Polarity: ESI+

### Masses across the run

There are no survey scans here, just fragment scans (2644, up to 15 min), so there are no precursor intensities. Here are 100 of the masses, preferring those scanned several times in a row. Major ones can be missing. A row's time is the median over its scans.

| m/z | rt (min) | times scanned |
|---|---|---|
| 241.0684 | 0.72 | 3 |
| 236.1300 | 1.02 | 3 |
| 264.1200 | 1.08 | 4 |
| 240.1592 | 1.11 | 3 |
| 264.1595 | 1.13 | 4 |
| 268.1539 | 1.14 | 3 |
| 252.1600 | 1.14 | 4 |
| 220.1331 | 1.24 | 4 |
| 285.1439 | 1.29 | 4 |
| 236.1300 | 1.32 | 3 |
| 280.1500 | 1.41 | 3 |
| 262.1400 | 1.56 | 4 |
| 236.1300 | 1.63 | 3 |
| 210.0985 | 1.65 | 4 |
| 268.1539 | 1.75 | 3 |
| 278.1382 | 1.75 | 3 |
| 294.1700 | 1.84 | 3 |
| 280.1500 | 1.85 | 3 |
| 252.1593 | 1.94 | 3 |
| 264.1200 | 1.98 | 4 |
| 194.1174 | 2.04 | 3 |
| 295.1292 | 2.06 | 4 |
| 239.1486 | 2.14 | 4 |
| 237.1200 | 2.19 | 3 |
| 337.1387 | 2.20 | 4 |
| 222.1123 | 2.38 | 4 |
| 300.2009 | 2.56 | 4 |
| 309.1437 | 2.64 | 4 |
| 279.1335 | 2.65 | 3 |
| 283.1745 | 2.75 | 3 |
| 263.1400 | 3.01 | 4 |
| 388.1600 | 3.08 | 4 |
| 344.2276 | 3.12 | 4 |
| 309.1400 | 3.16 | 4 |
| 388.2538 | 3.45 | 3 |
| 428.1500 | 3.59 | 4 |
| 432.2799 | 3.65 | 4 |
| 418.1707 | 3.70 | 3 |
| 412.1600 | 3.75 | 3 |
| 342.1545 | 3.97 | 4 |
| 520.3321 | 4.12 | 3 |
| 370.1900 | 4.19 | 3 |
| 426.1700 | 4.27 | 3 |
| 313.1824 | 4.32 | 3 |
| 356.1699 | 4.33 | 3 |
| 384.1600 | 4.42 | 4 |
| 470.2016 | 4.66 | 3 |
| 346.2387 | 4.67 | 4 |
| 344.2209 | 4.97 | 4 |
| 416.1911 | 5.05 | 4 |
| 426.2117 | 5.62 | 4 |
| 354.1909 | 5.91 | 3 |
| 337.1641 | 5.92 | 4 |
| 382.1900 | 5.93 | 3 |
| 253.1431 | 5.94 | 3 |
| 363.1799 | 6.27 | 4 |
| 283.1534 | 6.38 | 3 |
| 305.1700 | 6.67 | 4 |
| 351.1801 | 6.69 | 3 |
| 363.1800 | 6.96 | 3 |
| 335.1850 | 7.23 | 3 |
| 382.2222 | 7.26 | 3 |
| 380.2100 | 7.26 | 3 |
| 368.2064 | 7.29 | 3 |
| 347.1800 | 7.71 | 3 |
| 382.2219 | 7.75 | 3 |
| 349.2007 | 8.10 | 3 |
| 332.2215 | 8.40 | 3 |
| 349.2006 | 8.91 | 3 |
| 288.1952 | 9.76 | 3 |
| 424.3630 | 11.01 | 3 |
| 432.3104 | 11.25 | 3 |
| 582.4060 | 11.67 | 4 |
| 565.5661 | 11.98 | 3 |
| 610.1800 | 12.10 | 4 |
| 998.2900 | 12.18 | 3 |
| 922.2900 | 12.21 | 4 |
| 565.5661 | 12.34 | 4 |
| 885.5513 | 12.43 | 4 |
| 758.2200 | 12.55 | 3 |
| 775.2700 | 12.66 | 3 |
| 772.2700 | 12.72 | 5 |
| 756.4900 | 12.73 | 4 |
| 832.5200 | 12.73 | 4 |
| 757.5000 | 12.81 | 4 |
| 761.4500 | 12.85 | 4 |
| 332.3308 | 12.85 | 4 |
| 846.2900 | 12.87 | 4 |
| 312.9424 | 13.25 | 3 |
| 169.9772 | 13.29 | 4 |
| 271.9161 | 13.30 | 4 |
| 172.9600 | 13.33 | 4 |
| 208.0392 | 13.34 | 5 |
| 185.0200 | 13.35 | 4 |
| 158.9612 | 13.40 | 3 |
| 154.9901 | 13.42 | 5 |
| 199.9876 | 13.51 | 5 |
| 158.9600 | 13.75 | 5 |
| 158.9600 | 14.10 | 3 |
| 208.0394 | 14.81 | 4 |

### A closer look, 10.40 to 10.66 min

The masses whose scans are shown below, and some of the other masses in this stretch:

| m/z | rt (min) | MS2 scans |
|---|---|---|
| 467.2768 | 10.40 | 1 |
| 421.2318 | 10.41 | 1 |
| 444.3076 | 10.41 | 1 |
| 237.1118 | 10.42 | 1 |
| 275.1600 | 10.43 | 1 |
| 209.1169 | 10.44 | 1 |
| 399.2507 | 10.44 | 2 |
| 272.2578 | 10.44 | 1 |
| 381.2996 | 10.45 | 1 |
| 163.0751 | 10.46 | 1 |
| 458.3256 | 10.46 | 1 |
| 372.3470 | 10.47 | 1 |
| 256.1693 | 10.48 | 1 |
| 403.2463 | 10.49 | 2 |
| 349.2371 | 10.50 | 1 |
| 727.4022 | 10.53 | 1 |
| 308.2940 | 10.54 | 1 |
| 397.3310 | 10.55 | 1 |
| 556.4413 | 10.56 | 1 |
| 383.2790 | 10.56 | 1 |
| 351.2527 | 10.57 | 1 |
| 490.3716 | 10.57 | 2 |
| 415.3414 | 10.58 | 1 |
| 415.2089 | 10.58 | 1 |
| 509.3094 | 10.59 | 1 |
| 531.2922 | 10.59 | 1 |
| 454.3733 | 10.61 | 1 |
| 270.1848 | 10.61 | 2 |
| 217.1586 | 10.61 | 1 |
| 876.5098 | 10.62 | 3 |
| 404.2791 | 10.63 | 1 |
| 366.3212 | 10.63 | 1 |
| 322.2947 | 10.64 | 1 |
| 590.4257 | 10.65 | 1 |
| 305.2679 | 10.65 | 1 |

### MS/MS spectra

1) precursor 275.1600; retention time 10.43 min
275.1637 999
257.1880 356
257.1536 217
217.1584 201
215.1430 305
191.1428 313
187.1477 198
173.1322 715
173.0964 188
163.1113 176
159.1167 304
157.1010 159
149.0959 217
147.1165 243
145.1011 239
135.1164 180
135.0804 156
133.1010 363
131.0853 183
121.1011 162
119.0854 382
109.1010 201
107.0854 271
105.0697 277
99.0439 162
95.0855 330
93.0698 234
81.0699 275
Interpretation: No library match. Formula: undetermined. Fragments with one fitting formula: 163.1113 C11H15O+, 149.0959 C10H13O+, 147.1165 C11H15+, 135.1164 C10H15+, 135.0804 C9H11O+, 119.0854 C9H11+, 109.1010 C8H13+, 107.0854 C8H11+, 105.0697 C8H9+, 99.0439 C5H7O2+, 95.0855 C7H11+, 93.0698 C7H9+, 81.0699 C6H9+.

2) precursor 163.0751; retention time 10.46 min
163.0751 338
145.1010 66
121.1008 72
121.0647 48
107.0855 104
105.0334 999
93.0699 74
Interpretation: Ion formula C10H11O2+; adduct and structure open. (p = 1.00).
Assigned peaks:
  93.0699 C7H9+ loss of C3H2O2
  105.0334 C7H5O+ loss of C3H6O
  107.0855 C8H11+ loss of C2O2
  121.0647 C8H9O+ loss of C2H2O
  163.0751 C10H11O2+ precursor

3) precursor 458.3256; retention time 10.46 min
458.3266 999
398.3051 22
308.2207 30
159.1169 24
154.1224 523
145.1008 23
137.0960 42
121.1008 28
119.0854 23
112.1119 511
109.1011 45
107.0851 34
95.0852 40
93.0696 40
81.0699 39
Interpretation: Likely formula C28H43NO4 ([M+H]+, ion C28H44NO4+). (p = 0.72).
Assigned peaks:
  81.0699 C6H9+
  93.0696 C7H9+
  95.0852 C7H11+
  107.0851 C8H11+
  109.1011 C8H13+
  112.1119 C7H14N+
  119.0854 C9H11+
  137.0960 C9H13O+
  154.1224 C9H16NO+
  159.1169 C12H15+
  308.2207 C18H30NO3+
  398.3051 C26H40NO2+ loss of C2H4O2
  458.3266 C28H44NO4+ precursor

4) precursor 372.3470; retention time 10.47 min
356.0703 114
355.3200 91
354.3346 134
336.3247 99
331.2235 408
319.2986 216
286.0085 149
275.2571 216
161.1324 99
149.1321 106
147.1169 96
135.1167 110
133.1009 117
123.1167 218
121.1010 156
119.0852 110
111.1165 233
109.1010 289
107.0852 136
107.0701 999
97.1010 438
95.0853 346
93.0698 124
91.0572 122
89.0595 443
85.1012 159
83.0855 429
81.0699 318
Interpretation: Likely formula C22H42O3 ([M+NH4]+, ion C22H46NO3+). (p = 0.79).
Assigned peaks:
  81.0699 C6H9+
  83.0855 C6H11+
  85.1012 C6H13+
  93.0698 C7H9+
  95.0853 C7H11+
  97.1010 C7H13+
  107.0701 C4H11O3+
  107.0852 C8H11+
  109.1010 C8H13+
  111.1165 C8H15+
  119.0852 C9H11+
  123.1167 C9H15+
  135.1167 C10H15+
  147.1169 C11H15+
  149.1321 C11H17+
  161.1324 C12H17+
  275.2571 C16H35O3+ loss of C6H11N
  319.2986 C22H39O+ loss of 2 H2O + NH3
  336.3247 C22H42NO+ loss of 2 H2O
  354.3346 C22H44NO2+ loss of H2O
  355.3200 C22H43O3+ loss of NH3

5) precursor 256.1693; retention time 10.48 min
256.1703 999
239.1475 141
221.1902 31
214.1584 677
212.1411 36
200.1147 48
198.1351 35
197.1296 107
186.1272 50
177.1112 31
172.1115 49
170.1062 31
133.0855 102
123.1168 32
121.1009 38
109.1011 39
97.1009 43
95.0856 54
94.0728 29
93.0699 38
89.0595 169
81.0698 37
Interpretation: Best ion formula, uncertain: C17H22NO+. (p = 0.78).
Assigned peaks:
  81.0698 C6H9+
  93.0699 C7H9+
  95.0856 C7H11+
  97.1009 C7H13+
  109.1011 C8H13+
  123.1168 C9H15+
  172.1115 C12H14N+ loss of C5H8O
  186.1272 C13H16N+ loss of C4H6O
  214.1584 C15H20N+ loss of C2H2O
  256.1703 C17H22NO+ precursor

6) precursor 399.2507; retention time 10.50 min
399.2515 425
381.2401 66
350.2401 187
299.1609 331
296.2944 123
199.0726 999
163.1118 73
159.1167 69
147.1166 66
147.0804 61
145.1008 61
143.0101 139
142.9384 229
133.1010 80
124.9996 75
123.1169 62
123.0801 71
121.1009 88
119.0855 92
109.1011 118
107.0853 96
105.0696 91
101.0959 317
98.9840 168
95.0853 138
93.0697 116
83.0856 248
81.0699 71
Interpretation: [M+H]+ of C18H39O7P, probably Tri(butoxyethyl)phosphate, CCCCOCCOP(=O)(OCCOCCCC)OCCOCCCC. (p = 0.84). Likely class: Organic phosphoric acids and derivatives.
Assigned peaks:
  81.0699 C6H9+
  83.0856 C6H11+
  93.0697 C7H9+
  95.0853 C7H11+
  98.9840 H4O4P+
  101.0959 C6H13O+ from *CCOCCCC
  105.0696 C8H9+
  107.0853 C8H11+
  109.1011 C8H13+
  119.0855 C9H11+
  123.0801 C8H11O+
  123.1169 C9H15+
  124.9996 C2H6O4P+
  143.0101 C2H8O5P+
  147.0804 C10H11O+
  147.1166 C11H15+
  159.1167 C12H15+
  163.1118 C11H15O+
  199.0726 C6H16O5P+
  299.1609 C12H28O6P+ from *OP(=O)(OCCOCCCC)OCCOCCCC
  381.2401 C18H38O6P+ loss of H2O
  399.2515 C18H40O7P+ precursor
Candidates for C18H39O7P [M+H]+, with the chance of each:
  Tri(butoxyethyl)phosphate, CCCCOCCOP(=O)(OCCOCCCC)OCCOCCCC: 84%
  not listed: 16%

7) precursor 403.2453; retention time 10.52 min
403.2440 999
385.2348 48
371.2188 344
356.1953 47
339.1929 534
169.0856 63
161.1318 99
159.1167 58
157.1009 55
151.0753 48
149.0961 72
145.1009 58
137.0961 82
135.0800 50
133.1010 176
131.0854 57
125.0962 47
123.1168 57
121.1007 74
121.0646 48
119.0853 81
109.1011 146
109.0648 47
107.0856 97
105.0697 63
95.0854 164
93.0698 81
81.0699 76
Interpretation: Best ion formula, uncertain: C22H36NaO5+. (p = 0.52).
Assigned peaks:
  81.0699 C6H9+
  93.0698 C7H9+
  95.0854 C7H11+
  105.0697 C8H9+
  107.0856 C8H11+
  109.0648 C7H9O+
  109.1011 C8H13+
  119.0853 C9H11+
  121.0646 C8H9O+
  123.1168 C9H15+
  125.0962 C8H13O+
  131.0854 C10H11+
  135.0800 C9H11O+
  137.0961 C9H13O+
  149.0961 C10H13O+
  151.0753 C9H11O2+
  157.1009 C12H13+
  159.1167 C12H15+
  161.1318 C12H17+
  169.0856 C9H13O3+
  371.2188 C21H32NaO4+ loss of CH4O
  385.2348 C22H34NaO4+ loss of H2O
  403.2440 C22H36NaO5+ precursor

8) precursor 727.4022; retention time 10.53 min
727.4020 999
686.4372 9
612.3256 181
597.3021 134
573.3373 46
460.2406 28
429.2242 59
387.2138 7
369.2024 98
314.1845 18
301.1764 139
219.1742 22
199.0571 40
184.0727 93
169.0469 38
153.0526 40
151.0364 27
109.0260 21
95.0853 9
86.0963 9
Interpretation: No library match. Candidate ion formulas, none certain: C39H60NaO11+, score 0.10.

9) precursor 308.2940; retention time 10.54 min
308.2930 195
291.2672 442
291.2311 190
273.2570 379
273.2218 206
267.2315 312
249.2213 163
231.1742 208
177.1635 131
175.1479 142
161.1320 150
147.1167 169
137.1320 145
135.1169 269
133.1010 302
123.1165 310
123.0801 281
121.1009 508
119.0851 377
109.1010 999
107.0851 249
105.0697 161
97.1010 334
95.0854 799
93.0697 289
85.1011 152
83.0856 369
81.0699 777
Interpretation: Ion formula C20H38NO+; adduct and structure open. (p = 1.00).
Assigned peaks:
  81.0699 C6H9+
  83.0856 C6H11+
  85.1011 C6H13+
  93.0697 C7H9+
  95.0854 C7H11+
  97.1010 C7H13+
  105.0697 C8H9+
  107.0851 C8H11+
  109.1010 C8H13+
  119.0851 C9H11+
  123.0801 C8H11O+
  123.1165 C9H15+
  135.1169 C10H15+
  137.1320 C10H17+
  147.1167 C11H15+
  161.1320 C12H17+
  177.1635 C13H21+
  249.2213 C17H29O+ loss of C3H9N
  273.2570 C20H33+ loss of H2O + NH3
  291.2672 C20H35O+ loss of NH3
  308.2930 C20H38NO+ precursor

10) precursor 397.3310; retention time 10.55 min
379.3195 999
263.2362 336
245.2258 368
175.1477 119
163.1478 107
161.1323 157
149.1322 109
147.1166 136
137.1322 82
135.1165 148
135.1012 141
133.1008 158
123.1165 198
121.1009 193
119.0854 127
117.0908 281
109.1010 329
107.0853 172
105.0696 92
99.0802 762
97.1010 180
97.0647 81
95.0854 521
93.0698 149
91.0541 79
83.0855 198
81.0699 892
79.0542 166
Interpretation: Likely the lipid MG 21:2 (C24H44O4, [M+H]+). (p = 0.84).
Assigned peaks:
  79.0542 C6H7+
  81.0699 C6H9+
  83.0855 C6H11+
  91.0541 C7H7+
  93.0698 C7H9+
  95.0854 C7H11+
  97.0647 C6H9O+
  97.1010 C7H13+
  99.0802 C6H11O+
  105.0696 C8H9+
  107.0853 C8H11+
  109.1010 C8H13+
  117.0908 C6H13O2+
  119.0854 C9H11+
  123.1165 C9H15+
  135.1012 C6H15O3+
  135.1165 C10H15+
  137.1322 C10H17+
  147.1166 C11H15+
  149.1322 C11H17+
  161.1323 C12H17+
  163.1478 C12H19+
  175.1477 C13H19+
  263.2362 C18H31O+
  379.3195 C24H43O3+ loss of H2O

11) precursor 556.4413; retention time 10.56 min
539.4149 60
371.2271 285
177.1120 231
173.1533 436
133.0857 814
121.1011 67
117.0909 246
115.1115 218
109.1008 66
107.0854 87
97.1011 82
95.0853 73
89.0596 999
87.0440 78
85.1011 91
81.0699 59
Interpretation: Likely formula C28H58O9 ([M+NH4]+, ion C28H62NO9+). A better scan would help confirm this. (p = 0.84).
Assigned peaks:
  81.0699 C6H9+
  85.1011 C6H13+
  87.0440 C4H7O2+
  89.0596 C4H9O2+
  95.0853 C7H11+
  97.1011 C7H13+
  107.0854 C8H11+
  109.1008 C8H13+
  115.1115 C7H15O+
  117.0909 C6H13O2+
  173.1533 C10H21O2+
  177.1120 C8H17O4+
  371.2271 C16H35O9+
  539.4149 C28H59O9+ loss of NH3
Candidates for C28H58O9 [M+NH4]+, with the chance of each:
  Octaethylene glycol monododecyl ether, CCCCCCCCCCCCOCCOCCOCCOCCOCCOCCOCCOCCO: 40%
  not listed: 60%

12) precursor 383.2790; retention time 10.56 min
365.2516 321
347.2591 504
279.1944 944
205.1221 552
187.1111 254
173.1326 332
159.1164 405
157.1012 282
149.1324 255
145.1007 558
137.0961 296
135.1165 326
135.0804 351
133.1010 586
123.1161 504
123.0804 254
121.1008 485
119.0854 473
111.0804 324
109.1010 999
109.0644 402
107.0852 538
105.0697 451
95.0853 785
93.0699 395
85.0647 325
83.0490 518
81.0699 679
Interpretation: Likely formula C22H38O5 ([M+H]+, ion C22H39O5+). (p = 0.94).
Assigned peaks:
  81.0699 C6H9+
  83.0490 C5H7O+
  85.0647 C5H9O+
  93.0699 C7H9+
  95.0853 C7H11+
  105.0697 C8H9+
  107.0852 C8H11+
  109.0644 C7H9O+
  109.1010 C8H13+
  111.0804 C7H11O+
  119.0854 C9H11+
  123.0804 C8H11O+
  123.1161 C9H15+
  135.0804 C9H11O+
  135.1165 C10H15+
  137.0961 C9H13O+
  149.1324 C11H17+
  157.1012 C12H13+
  159.1164 C12H15+
  173.1326 C13H17+
  187.1111 C13H15O+
  205.1221 C13H17O2+
  279.1944 C17H27O3+

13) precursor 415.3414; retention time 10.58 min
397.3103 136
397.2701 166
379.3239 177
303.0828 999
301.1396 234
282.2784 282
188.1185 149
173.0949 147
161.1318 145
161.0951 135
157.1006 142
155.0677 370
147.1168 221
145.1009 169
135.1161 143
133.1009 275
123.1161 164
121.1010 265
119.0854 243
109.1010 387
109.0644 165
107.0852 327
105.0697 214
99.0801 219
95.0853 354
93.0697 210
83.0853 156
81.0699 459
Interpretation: Likely formula C24H46O5 ([M+H]+, ion C24H47O5+). (p = 0.89). Likely class: Fatty Acyls. A better scan would help confirm this.
Assigned peaks:
  81.0699 C6H9+
  83.0853 C6H11+
  93.0697 C7H9+
  95.0853 C7H11+
  99.0801 C6H11O+
  105.0697 C8H9+
  107.0852 C8H11+
  109.0644 C7H9O+
  109.1010 C8H13+
  119.0854 C9H11+
  123.1161 C9H15+
  135.1161 C10H15+
  147.1168 C11H15+
  157.1006 C12H13+
  161.0951 C11H13O+
  161.1318 C12H17+
  173.0949 C12H13O+
  188.1185 C13H16O+•
Candidates for C24H46O5 [M+H]+, with the chance of each:
  2,2-bis(hydroxymethyl)butyl (Z)-12-hydroxyoctadec-9-enoate, CCCCCCC(O)CC=CCCCCCCCC(=O)OCC(CC)(CO)CO: 32%
  not listed: 68%

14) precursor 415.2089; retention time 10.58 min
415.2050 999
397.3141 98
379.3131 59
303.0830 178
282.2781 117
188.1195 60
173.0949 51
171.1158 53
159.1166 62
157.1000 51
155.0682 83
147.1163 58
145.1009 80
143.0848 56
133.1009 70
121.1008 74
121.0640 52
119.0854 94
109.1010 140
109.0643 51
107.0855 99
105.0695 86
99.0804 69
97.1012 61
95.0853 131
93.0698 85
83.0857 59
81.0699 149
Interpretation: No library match. Candidate ion formulas, none certain: C17H36O9P+, score 0.21. Fragments with one fitting formula: 159.1166 C12H15+, 147.1163 C11H15+, 143.0848 C11H11+, 119.0854 C9H11+, 109.1010 C8H13+, 109.0643 C7H9O+, 107.0855 C8H11+, 105.0695 C8H9+, 99.0804 C6H11O+, 97.1012 C7H13+, 95.0853 C7H11+, 93.0698 C7H9+, 83.0857 C6H11+, 81.0699 C6H9+.

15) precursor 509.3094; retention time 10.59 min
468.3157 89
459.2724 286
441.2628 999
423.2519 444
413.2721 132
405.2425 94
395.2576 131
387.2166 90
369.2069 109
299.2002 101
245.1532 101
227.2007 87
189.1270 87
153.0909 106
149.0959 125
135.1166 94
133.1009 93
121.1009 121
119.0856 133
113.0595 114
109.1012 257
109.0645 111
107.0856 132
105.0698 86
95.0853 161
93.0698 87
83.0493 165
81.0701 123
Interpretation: Likely formula C28H44O8 ([M+H]+, ion C28H45O8+). (p = 0.94).
Assigned peaks:
  81.0701 C6H9+
  83.0493 C5H7O+
  93.0698 C7H9+
  95.0853 C7H11+
  105.0698 C8H9+
  107.0856 C8H11+
  109.0645 C7H9O+
  109.1012 C8H13+
  113.0595 C6H9O2+
  119.0856 C9H11+
  135.1166 C10H15+
  149.0959 C10H13O+
  153.0909 C9H13O2+
  189.1270 C13H17O+
  227.2007 C14H27O2+
  245.1532 C16H21O2+
  299.2002 C20H27O2+
  395.2576 C26H35O3+
  405.2425 C27H33O3+
  423.2519 C27H35O4+
  441.2628 C27H37O5+
  459.2724 C27H39O6+

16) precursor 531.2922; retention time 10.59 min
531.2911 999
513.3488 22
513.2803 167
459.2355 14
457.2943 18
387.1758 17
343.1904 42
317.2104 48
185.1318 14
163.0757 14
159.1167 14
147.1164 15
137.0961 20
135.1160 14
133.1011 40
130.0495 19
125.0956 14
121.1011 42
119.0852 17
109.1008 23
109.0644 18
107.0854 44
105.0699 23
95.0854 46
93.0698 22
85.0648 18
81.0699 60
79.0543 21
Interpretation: Appears at about the same time as scan 15, and the two masses fit one molecule, C28H44O8, as [M+H]+ there and [M+Na]+ here. So this ion is probably C28H44NaO8+.
Assigned peaks:
  79.0543 C6H7+
  81.0699 C6H9+
  85.0648 C5H9O+
  93.0698 C7H9+
  95.0854 C7H11+
  105.0699 C8H9+
  107.0854 C8H11+
  109.0644 C7H9O+
  109.1008 C8H13+
  119.0852 C9H11+
  125.0956 C8H13O+
  135.1160 C10H15+
  137.0961 C9H13O+
  147.1164 C11H15+
  159.1167 C12H15+
  163.0757 C10H11O2+
  185.1318 C14H17+
  317.2104 C20H29O3+
  343.1904 C21H27O4+
  387.1758 C20H28NaO6+
  457.2943 C28H41O5+
  513.2803 C28H42NaO7+ loss of H2O
  531.2911 C28H44NaO8+ precursor

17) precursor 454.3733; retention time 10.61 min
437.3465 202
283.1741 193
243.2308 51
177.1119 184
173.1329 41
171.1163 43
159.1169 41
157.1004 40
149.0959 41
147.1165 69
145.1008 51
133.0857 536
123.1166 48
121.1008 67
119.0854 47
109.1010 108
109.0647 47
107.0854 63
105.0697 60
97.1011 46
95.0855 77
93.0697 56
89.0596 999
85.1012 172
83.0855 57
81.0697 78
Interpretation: [M+NH4]+ of C23H48O7; a weak lead is CCCCCCCCCCCOCCOCCOCCOCCOCCOCCO or something close to it. (p = 0.62). Likely class: Organooxygen compounds.
Assigned peaks:
  81.0697 C6H9+
  83.0855 C6H11+
  85.1012 C6H13+
  89.0596 C4H9O2+
  93.0697 C7H9+
  95.0855 C7H11+
  97.1011 C7H13+
  105.0697 C8H9+
  107.0854 C8H11+
  109.0647 C7H9O+
  109.1010 C8H13+
  119.0854 C9H11+
  123.1166 C9H15+
  147.1165 C11H15+
  149.0959 C10H13O+
  157.1004 C12H13+
  159.1169 C12H15+
  171.1163 C13H15+
  173.1329 C13H17+
  177.1119 C8H17O4+
  243.2308 C15H31O2+
  283.1741 C12H27O7+
  437.3465 C23H49O7+ loss of NH3

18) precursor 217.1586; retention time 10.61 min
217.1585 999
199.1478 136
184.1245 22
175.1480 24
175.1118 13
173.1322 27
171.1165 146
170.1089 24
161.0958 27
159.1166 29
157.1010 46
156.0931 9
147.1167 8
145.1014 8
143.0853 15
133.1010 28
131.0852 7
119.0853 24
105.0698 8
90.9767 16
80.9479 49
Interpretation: Ion formula C15H21O+; adduct and structure open. (p = 1.00).
Assigned peaks:
  105.0698 C8H9+
  119.0853 C9H11+ loss of C6H10O
  131.0852 C10H11+ loss of C5H10O
  143.0853 C11H11+ loss of C4H10O
  147.1167 C11H15+ loss of C4H6O
  157.1010 C12H13+ loss of C3H8O
  159.1166 C12H15+ loss of C3H6O
  161.0958 C11H13O+ loss of C4H8
  170.1089 C13H14+•
  171.1165 C13H15+ loss of C2H6O
  173.1322 C13H17+ loss of C2H4O
  175.1118 C12H15O+ loss of C3H6
  175.1480 C13H19+ loss of C2H2O
  184.1245 C14H16+•
  199.1478 C15H19+ loss of H2O
  217.1585 C15H21O+ precursor

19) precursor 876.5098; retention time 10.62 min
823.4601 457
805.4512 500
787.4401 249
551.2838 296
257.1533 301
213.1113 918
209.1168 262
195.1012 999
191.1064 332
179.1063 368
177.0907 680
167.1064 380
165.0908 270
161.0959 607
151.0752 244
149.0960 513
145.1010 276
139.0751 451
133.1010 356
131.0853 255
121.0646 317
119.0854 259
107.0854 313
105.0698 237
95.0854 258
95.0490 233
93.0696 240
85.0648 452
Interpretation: [M+NH4]+ of C47H70O14; a weak lead is CC1=CC(C)CC2(C)CCC(O2)C23CCC(C)(CC(O2)C2OC(C)(CC2=O)C2OC4(CCCC(O4)C(C)C(=O)OC4CC(C5(O)OCCC(C)C5O)OC4C=C1)CCC2O)O3 or something close to it. (p = 0.51).
Assigned peaks:
  85.0648 C5H9O+
  93.0696 C7H9+
  95.0490 C6H7O+
  95.0854 C7H11+
  105.0698 C8H9+
  107.0854 C8H11+
  119.0854 C9H11+
  121.0646 C8H9O+
  131.0853 C10H11+
  139.0751 C8H11O2+
  149.0960 C10H13O+
  151.0752 C9H11O2+
  161.0959 C11H13O+
  165.0908 C10H13O2+
  167.1064 C10H15O2+
  177.0907 C11H13O2+
  179.1063 C11H15O2+
  191.1064 C12H15O2+
  195.1012 C11H15O3+
  209.1168 C12H17O3+
  213.1113 C11H17O4+
  257.1533 C17H21O2+
  551.2838 C29H43O10+
  787.4401 C47H63O10+
  805.4512 C47H65O11+
  823.4601 C47H67O12+ loss of 2 H2O + NH3

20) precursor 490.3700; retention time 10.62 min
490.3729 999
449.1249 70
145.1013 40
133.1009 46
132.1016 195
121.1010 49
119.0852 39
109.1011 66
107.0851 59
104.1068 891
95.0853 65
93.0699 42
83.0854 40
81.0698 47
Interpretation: Best ion formula, uncertain: C24H53NNaO7+. Another ion of the same compound would help confirm this. (p = 0.76).
Assigned peaks:
  81.0698 C6H9+
  83.0854 C6H11+
  93.0699 C7H9+
  95.0853 C7H11+
  104.1068 C5H14NO+
  107.0851 C8H11+
  109.1011 C8H13+
  119.0852 C9H11+
  132.1016 C6H14NO2+
  490.3729 C24H53NNaO7+ precursor

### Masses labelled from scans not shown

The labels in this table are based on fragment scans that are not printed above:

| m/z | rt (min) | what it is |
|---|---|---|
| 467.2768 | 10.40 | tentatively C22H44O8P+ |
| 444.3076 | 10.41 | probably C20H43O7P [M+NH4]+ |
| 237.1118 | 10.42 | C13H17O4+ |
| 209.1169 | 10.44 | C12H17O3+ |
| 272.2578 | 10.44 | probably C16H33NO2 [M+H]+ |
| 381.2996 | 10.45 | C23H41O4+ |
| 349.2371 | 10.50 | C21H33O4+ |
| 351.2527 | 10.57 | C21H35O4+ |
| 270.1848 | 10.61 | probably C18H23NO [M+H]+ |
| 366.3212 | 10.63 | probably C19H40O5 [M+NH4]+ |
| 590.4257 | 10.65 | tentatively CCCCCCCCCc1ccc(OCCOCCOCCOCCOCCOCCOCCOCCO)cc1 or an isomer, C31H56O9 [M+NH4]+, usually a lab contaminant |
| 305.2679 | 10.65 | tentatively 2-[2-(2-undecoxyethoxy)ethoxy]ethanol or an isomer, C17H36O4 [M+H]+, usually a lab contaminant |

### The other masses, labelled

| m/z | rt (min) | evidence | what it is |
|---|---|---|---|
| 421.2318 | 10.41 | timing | probably [M+Na]+ of the molecule that gives 399.2507 (likely Tri(butoxyethyl)phosphate), usually a lab contaminant |
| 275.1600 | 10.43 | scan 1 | not assigned |
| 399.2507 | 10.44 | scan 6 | likely Tri(butoxyethyl)phosphate, C18H39O7P [M+H]+, usually a lab contaminant |
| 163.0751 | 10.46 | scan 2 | C10H11O2+ |
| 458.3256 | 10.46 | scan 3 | probably C28H43NO4 [M+H]+ |
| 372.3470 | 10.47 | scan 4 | probably C22H42O3 [M+NH4]+ |
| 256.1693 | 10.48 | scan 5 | tentatively C17H22NO+ |
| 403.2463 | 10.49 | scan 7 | tentatively C22H36NaO5+ |
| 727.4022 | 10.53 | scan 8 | not assigned |
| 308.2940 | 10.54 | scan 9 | C20H38NO+ |
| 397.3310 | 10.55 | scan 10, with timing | likely MG 21:2, C24H44O4 [M+H]+, though it may just be [M+H-H2O]+ of the molecule that gives 415.3414 (C24H46O5) |
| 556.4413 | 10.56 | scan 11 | probably C28H58O9 [M+NH4]+, in a PEG-type series, so probably a contaminant |
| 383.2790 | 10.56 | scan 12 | probably C22H38O5 [M+H]+ |
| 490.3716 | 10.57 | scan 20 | tentatively C24H53NNaO7+ |
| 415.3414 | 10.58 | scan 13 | probably C24H46O5 [M+H]+ |
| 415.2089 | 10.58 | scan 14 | not assigned |
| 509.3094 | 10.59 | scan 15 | probably C28H44O8 [M+H]+ |
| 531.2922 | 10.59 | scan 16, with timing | probably [M+Na]+ of the molecule that gives 509.3094 (C28H44O8) |
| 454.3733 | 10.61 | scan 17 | tentatively CCCCCCCCCCCOCCOCCOCCOCCOCCOCCO or an isomer, C23H48O7 [M+NH4]+, usually a lab contaminant |
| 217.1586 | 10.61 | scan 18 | C15H21O+ |
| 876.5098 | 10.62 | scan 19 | tentatively CC1=CC(C)CC2(C)CCC(O2)C23CCC(C)(CC(O2)C2OC(C)(CC2=O)C2OC4(CCCC(O4)C(C)C(=O)OC4CC(C5(O)OCCC(C)C5O)OC4C=C1)CCC2O)O3 or an isomer, C47H70O14 [M+NH4]+ |
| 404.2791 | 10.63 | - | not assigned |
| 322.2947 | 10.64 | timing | probably [M+NH4]+ of the molecule that gives 305.2679 (tentatively 2-[2-(2-undecoxyethoxy)ethoxy]ethanol or an isomer), usually a lab contaminant |

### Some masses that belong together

- At 10.44 min, 2 masses probably come from one molecule, likely Tri(butoxyethyl)phosphate (C18H39O7P), usually a lab contaminant: 399.2507 [M+H]+ and 421.2318 [M+Na]+.
- At 10.59 min, 2 masses probably come from one molecule, C28H44O8: 509.3094 [M+H]+ and 531.2922 [M+Na]+.
- At 10.65 min, 2 masses probably come from one molecule, tentatively 2-[2-(2-undecoxyethoxy)ethoxy]ethanol or an isomer (C17H36O4), usually a lab contaminant: 305.2679 [M+H]+ and 322.2947 [M+NH4]+.